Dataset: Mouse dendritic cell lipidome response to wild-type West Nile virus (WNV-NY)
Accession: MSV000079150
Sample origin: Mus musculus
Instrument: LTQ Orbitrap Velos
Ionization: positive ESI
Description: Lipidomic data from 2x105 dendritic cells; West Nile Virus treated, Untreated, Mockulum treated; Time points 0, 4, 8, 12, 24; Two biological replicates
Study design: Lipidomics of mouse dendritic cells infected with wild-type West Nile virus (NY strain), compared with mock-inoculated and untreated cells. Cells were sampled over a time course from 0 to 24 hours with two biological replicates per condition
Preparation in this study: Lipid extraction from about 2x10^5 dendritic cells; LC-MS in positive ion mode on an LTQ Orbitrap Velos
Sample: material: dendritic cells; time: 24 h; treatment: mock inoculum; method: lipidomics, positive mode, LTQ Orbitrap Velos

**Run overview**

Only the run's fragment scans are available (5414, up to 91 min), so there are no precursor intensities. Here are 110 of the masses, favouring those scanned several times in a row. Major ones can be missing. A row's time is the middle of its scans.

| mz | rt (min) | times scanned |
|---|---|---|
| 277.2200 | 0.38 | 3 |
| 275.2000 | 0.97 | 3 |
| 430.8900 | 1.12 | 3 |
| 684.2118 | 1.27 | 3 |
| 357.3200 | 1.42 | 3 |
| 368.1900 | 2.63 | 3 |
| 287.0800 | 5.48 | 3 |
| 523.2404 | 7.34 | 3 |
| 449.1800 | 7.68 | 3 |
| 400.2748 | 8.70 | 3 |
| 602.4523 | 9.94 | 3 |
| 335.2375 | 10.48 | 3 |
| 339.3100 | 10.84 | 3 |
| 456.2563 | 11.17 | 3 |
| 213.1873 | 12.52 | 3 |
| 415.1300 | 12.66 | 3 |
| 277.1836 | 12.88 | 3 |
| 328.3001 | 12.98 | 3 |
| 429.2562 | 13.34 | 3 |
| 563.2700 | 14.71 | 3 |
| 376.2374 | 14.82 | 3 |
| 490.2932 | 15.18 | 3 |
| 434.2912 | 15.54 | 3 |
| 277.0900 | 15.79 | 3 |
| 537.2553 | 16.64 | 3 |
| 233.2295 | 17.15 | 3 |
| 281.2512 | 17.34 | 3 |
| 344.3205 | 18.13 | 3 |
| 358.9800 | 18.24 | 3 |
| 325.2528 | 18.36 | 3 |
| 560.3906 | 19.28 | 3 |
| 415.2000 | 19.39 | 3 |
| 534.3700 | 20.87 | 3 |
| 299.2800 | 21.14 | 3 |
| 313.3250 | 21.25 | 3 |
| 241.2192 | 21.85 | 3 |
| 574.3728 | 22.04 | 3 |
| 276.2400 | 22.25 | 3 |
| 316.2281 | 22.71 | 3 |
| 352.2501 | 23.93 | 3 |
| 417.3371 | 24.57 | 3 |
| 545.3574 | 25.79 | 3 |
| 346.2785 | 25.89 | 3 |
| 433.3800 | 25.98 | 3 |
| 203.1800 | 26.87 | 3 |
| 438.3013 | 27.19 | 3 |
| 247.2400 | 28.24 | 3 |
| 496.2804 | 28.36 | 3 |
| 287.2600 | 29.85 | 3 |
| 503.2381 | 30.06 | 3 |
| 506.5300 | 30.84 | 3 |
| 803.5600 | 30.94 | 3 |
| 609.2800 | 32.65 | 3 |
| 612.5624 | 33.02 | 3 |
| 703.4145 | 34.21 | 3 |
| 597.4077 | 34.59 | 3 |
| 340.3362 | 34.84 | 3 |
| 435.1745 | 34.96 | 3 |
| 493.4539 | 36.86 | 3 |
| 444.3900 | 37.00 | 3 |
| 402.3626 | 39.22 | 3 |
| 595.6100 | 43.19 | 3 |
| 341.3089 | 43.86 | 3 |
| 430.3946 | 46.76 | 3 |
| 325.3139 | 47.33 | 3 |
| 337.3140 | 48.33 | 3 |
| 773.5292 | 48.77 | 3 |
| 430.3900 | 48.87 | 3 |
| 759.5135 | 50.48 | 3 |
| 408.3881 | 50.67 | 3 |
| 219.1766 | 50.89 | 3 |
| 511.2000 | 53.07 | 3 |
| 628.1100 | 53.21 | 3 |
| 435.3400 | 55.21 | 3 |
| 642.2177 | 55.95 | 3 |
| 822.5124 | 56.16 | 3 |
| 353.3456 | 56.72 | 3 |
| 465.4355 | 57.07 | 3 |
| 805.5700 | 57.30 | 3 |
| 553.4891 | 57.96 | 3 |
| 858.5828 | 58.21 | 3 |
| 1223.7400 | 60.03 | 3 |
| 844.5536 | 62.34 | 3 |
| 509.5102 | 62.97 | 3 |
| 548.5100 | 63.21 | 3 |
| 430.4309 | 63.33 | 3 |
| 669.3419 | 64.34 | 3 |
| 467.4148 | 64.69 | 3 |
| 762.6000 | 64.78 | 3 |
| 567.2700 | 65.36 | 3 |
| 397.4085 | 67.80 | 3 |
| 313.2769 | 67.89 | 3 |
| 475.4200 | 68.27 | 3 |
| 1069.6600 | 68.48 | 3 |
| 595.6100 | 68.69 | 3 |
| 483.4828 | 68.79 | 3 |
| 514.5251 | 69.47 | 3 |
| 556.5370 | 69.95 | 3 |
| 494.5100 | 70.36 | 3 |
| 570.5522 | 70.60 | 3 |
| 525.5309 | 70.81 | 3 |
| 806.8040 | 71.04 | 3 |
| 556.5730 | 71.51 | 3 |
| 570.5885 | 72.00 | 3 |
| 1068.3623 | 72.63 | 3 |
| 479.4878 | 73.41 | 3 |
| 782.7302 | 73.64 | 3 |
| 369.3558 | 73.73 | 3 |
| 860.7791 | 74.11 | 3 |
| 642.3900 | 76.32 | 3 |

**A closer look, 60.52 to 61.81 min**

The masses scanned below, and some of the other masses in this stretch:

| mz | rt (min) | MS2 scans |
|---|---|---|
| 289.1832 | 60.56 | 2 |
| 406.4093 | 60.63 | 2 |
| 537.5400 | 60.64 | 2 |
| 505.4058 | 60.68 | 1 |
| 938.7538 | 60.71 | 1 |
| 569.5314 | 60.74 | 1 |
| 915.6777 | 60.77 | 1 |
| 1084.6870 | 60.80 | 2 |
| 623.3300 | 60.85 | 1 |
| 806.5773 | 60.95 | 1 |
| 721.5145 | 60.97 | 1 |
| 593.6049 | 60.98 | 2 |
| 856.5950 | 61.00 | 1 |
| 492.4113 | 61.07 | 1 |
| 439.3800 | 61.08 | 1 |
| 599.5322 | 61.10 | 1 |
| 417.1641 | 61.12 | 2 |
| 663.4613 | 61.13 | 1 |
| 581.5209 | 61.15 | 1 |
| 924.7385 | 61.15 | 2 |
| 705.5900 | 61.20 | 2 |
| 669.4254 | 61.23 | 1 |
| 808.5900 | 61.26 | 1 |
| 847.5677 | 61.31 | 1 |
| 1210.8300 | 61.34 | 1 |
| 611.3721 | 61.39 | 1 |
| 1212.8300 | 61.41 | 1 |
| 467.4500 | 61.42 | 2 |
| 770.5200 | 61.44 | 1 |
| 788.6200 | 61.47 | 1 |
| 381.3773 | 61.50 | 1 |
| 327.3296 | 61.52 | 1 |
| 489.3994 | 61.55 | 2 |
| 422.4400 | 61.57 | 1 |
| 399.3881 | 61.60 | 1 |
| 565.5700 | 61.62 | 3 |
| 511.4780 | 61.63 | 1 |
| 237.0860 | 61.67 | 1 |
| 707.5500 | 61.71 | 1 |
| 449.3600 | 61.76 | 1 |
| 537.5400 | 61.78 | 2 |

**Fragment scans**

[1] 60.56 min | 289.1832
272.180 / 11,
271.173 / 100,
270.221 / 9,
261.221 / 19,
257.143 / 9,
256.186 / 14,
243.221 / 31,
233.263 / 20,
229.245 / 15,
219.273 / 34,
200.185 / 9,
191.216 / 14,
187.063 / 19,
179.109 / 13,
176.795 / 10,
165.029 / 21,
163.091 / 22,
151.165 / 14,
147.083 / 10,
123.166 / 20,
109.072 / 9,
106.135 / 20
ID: Neutral losses: H2O to 271.173. Fragment formulas: 271.173 C18H23O2+, 179.109 C11H15O2+, 147.083 C10H11O+. Best ion formula, uncertain: C18H25O3+. Much of the strong signal is not assigned to this ion.

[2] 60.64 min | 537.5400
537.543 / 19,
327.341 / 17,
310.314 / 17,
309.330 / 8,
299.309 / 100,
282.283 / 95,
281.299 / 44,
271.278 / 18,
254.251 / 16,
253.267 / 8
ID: Ion C34H69N2O2+, likely [M+H]+ of C34H68N2O2; structure open. Likely class: Fatty Acyls.

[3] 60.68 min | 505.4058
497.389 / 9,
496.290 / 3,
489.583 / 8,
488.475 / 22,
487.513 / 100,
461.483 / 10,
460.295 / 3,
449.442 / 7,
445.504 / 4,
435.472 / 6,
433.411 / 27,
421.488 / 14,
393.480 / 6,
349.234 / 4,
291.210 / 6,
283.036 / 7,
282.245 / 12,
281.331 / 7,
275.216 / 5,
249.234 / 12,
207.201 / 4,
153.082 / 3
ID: Best ion formula, uncertain: C30H53N2O4+. A better scan would help confirm this.

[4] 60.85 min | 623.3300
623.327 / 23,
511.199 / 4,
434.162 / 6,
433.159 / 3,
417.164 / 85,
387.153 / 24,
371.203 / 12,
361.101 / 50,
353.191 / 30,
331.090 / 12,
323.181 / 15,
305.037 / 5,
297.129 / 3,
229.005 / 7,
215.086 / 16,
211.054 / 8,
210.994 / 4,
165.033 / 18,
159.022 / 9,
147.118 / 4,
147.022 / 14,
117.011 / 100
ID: Formula candidates: C33H53O7P2+, score 0.27.

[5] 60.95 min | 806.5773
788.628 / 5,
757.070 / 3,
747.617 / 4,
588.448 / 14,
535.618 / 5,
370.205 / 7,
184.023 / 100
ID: Peaks explained: 588.448 C32H63NO6P+, 370.205 C22H28NO4+. Best ion formula, uncertain: C46H81NO8P+.

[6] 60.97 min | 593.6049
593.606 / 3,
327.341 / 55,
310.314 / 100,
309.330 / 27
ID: Likely CCCCCCCCCCCCCCCCCC(=O)NCCNC(=O)CCCCCCCCCCCCCCCCC or a close isomer (C38H76N2O2, [M+H]+). Likely class: Fatty Acyls.

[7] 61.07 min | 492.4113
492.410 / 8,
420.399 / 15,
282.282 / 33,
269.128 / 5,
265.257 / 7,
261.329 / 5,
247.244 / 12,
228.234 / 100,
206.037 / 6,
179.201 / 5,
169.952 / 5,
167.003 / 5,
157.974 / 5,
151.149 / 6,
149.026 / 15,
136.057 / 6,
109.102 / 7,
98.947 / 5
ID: Low-mass fragments fit 109.102 C8H13+. Formula candidates: C30H54NO4+, score 0.23; C27H58NO4S+, score 0.10.

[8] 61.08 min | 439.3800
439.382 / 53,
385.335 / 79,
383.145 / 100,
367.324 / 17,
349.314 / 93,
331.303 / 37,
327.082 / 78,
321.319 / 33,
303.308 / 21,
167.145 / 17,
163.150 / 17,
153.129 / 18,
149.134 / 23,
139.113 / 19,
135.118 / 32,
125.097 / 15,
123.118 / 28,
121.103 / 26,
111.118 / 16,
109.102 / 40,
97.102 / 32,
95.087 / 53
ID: Low-mass fragments fit 135.118 C10H15+, 123.118 C9H15+, 109.102 C8H13+, 97.102 C7H13+, 95.087 C7H11+.

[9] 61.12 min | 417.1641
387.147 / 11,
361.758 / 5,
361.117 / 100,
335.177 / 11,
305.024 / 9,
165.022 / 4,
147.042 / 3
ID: Composition C19H31O6P2+; not identified further. A better scan would help confirm this. Much of the strong signal is not assigned to this ion.

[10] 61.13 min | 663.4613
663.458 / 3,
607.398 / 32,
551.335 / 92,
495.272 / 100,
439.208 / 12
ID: [M+H]+ of C42H63O4P, probably Tris(2,4-di-tert-butylphenyl)phosphate, CC(C)(C)c1ccc(OP(=O)(Oc2ccc(C(C)(C)C)cc2C(C)(C)C)Oc2ccc(C(C)(C)C)cc2C(C)(C)C)c(C(C)(C)C)c1. Likely class: Organic phosphoric acids and derivatives.
Chance of each structure for C42H63O4P [M+H]+:
- 0.80 Tris(2,4-di-tert-butylphenyl)phosphate, CC(C)(C)c1ccc(OP(=O)(Oc2ccc(C(C)(C)C)cc2C(C)(C)C)Oc2ccc(C(C)(C)C)cc2C(C)(C)C)c(C(C)(C)C)c1
- 0.04 tris(3,5-ditert-butylphenyl) phosphate, CC(C)(C)c1cc(OP(=O)(Oc2cc(C(C)(C)C)cc(C(C)(C)C)c2)Oc2cc(C(C)(C)C)cc(C(C)(C)C)c2)cc(C(C)(C)C)c1
- 0.16 something else

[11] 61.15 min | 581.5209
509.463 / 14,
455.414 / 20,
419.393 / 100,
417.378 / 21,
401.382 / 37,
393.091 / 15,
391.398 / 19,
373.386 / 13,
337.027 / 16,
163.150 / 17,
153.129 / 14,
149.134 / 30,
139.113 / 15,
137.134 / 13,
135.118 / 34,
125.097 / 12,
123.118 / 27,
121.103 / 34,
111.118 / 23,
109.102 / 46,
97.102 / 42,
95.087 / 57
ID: Best ion formula, uncertain: C36H69O5+.

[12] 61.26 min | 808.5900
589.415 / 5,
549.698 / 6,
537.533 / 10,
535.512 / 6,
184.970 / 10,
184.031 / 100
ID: Tentatively the lipid PC O-36:3;O (C44H84NO8P, [M+Na]+).

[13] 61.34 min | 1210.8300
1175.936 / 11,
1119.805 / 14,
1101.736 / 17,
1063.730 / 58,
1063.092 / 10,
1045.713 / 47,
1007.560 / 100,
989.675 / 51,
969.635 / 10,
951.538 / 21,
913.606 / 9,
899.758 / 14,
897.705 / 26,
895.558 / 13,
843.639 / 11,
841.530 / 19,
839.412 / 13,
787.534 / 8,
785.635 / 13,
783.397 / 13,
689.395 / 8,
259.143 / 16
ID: Best ion formula, uncertain: C61H109N11NaO12+. A better scan would help confirm this.

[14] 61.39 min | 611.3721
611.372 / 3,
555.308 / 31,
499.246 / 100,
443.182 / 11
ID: Best ion formula, uncertain: C40H52O3P+. Likely class: Benzene and substituted derivatives.
Chance of each structure for C40H51O3P [M+H]+:
- 0.10 CC(C)(C)c1ccc(OP(Oc2ccc(-c3ccccc3)cc2)Oc2ccc(C(C)(C)C)cc2C(C)(C)C)c(C(C)(C)C)c1 (in silico)
- 0.90 something else

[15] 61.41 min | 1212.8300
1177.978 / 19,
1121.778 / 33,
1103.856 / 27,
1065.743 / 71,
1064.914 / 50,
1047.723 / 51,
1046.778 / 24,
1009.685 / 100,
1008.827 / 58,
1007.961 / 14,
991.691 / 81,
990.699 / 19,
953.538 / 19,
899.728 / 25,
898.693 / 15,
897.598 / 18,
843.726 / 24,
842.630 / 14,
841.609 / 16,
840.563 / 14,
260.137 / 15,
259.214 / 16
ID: Best ion formula, uncertain: C61H109N11NaO12+. The selected precursor is its M+2 isotope peak.

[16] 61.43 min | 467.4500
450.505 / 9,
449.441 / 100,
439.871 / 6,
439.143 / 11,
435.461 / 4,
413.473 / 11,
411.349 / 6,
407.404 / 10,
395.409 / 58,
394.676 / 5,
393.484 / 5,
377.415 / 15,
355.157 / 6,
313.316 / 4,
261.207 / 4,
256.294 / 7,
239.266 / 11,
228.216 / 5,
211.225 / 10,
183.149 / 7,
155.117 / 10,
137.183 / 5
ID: Neutral losses: H2O to 449.441. Ion C30H59O3+, likely [M+H]+ of C30H58O3; structure open.

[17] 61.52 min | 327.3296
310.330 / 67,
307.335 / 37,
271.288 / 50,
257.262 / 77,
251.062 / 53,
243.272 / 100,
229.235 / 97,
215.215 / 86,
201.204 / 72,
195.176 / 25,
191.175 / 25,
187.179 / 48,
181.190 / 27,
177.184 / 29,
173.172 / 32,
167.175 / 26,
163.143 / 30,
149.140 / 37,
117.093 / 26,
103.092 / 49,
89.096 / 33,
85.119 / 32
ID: Best ion formula, uncertain: C21H43O2+. A better scan would help confirm this. Much of the strong signal is not assigned to this ion.

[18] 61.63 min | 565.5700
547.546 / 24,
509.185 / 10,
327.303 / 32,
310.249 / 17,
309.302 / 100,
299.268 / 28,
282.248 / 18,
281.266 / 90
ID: Composition C36H73N2O2+; not identified further. A better scan would help confirm this.

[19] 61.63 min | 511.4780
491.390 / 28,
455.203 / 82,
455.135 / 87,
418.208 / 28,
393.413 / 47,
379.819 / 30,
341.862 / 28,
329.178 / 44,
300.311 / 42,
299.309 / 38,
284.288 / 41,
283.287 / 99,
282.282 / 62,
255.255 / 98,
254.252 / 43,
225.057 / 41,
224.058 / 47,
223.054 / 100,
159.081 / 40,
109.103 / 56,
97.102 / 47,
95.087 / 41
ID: Best ion formula, uncertain: C32H63O4+. A better scan would help confirm this.

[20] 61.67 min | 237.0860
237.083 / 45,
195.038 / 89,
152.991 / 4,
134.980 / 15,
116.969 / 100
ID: Probably not a sample metabolite as such: calcium adduct ion, CaC8H21O3S+.

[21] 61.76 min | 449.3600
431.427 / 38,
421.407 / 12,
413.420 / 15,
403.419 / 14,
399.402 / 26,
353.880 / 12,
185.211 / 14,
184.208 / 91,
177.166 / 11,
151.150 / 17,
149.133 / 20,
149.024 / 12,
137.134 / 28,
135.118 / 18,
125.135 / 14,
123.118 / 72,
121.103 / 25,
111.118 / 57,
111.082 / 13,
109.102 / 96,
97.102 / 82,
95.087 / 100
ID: Low-mass fragments fit 123.118 C9H15+, 111.118 C8H15+, 109.102 C8H13+, 97.102 C7H13+, 95.087 C7H11+. Formula candidates: C27H49N2OS+, score 0.11.

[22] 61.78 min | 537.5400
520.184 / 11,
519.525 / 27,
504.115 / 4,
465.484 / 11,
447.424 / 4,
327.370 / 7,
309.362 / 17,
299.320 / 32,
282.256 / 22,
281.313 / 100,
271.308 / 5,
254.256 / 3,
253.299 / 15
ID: Composition C34H69N2O2+; not identified further. A better scan would help confirm this. Much of the strong signal is not assigned to this ion.

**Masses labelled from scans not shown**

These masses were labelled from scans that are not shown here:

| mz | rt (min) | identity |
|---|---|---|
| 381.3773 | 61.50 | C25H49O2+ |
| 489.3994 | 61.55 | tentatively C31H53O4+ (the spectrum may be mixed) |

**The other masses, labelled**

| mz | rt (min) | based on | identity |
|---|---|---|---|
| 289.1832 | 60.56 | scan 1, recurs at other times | tentatively C18H25O3+ (the spectrum may be mixed) (perhaps background, or a peak's tail) |
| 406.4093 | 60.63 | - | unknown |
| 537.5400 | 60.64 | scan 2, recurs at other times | probably C34H68N2O2 [M+H]+ (perhaps background, or a peak's tail) |
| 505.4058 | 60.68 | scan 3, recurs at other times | tentatively C30H53N2O4+ (perhaps background, or a peak's tail) |
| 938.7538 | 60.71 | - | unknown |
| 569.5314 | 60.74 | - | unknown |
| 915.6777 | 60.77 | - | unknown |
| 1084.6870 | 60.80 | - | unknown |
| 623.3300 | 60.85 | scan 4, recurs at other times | unknown (perhaps background, or a peak's tail) |
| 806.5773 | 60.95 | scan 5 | tentatively C46H81NO8P+ |
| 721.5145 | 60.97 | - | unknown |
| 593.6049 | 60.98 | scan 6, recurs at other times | likely CCCCCCCCCCCCCCCCCC(=O)NCCNC(=O)CCCCCCCCCCCCCCCCC or an isomer, C38H76N2O2 [M+H]+, usually a lab contaminant (perhaps background, or a peak's tail) |
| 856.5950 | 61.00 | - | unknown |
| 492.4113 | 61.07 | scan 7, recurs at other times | unknown (perhaps background, or a peak's tail) |
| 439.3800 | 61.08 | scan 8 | unknown |
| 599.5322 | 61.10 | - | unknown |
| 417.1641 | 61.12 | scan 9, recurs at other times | probably C19H31O6P2+ (the spectrum may be mixed) (perhaps background, or a peak's tail) |
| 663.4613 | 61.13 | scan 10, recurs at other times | likely Tris(2,4-di-tert-butylphenyl)phosphate, C42H63O4P [M+H]+, usually a lab contaminant (perhaps background, or a peak's tail) |
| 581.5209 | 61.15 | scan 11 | tentatively C36H69O5+ |
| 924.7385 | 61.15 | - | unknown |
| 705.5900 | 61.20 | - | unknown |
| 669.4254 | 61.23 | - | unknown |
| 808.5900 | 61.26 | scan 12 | tentatively PC O-36:3;O, C44H84NO8P [M+Na]+ |
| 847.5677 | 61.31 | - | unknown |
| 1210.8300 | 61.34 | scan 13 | tentatively C61H109N11NaO12+ |
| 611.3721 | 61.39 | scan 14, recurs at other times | tentatively C40H52O3P+ (perhaps background, or a peak's tail) |
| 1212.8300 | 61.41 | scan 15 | perhaps an isotope peak of C61H109N11NaO12+ |
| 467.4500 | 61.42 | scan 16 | probably C30H58O3 [M+H]+ |
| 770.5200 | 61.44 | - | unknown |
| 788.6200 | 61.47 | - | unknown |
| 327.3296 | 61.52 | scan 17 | tentatively C21H43O2+ (the spectrum may be mixed) |
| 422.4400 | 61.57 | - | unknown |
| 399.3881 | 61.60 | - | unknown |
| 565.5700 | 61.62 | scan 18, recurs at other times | probably C36H73N2O2+ (perhaps background, or a peak's tail) |
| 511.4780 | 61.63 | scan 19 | tentatively C32H63O4+ |
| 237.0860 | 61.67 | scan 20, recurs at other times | probably a calcium adduct ion (perhaps background, or a peak's tail) |
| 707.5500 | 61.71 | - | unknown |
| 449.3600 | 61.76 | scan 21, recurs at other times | unknown (perhaps background, or a peak's tail) |
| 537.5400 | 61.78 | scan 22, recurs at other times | probably C34H69N2O2+ (the spectrum may be mixed) (perhaps background, or a peak's tail) |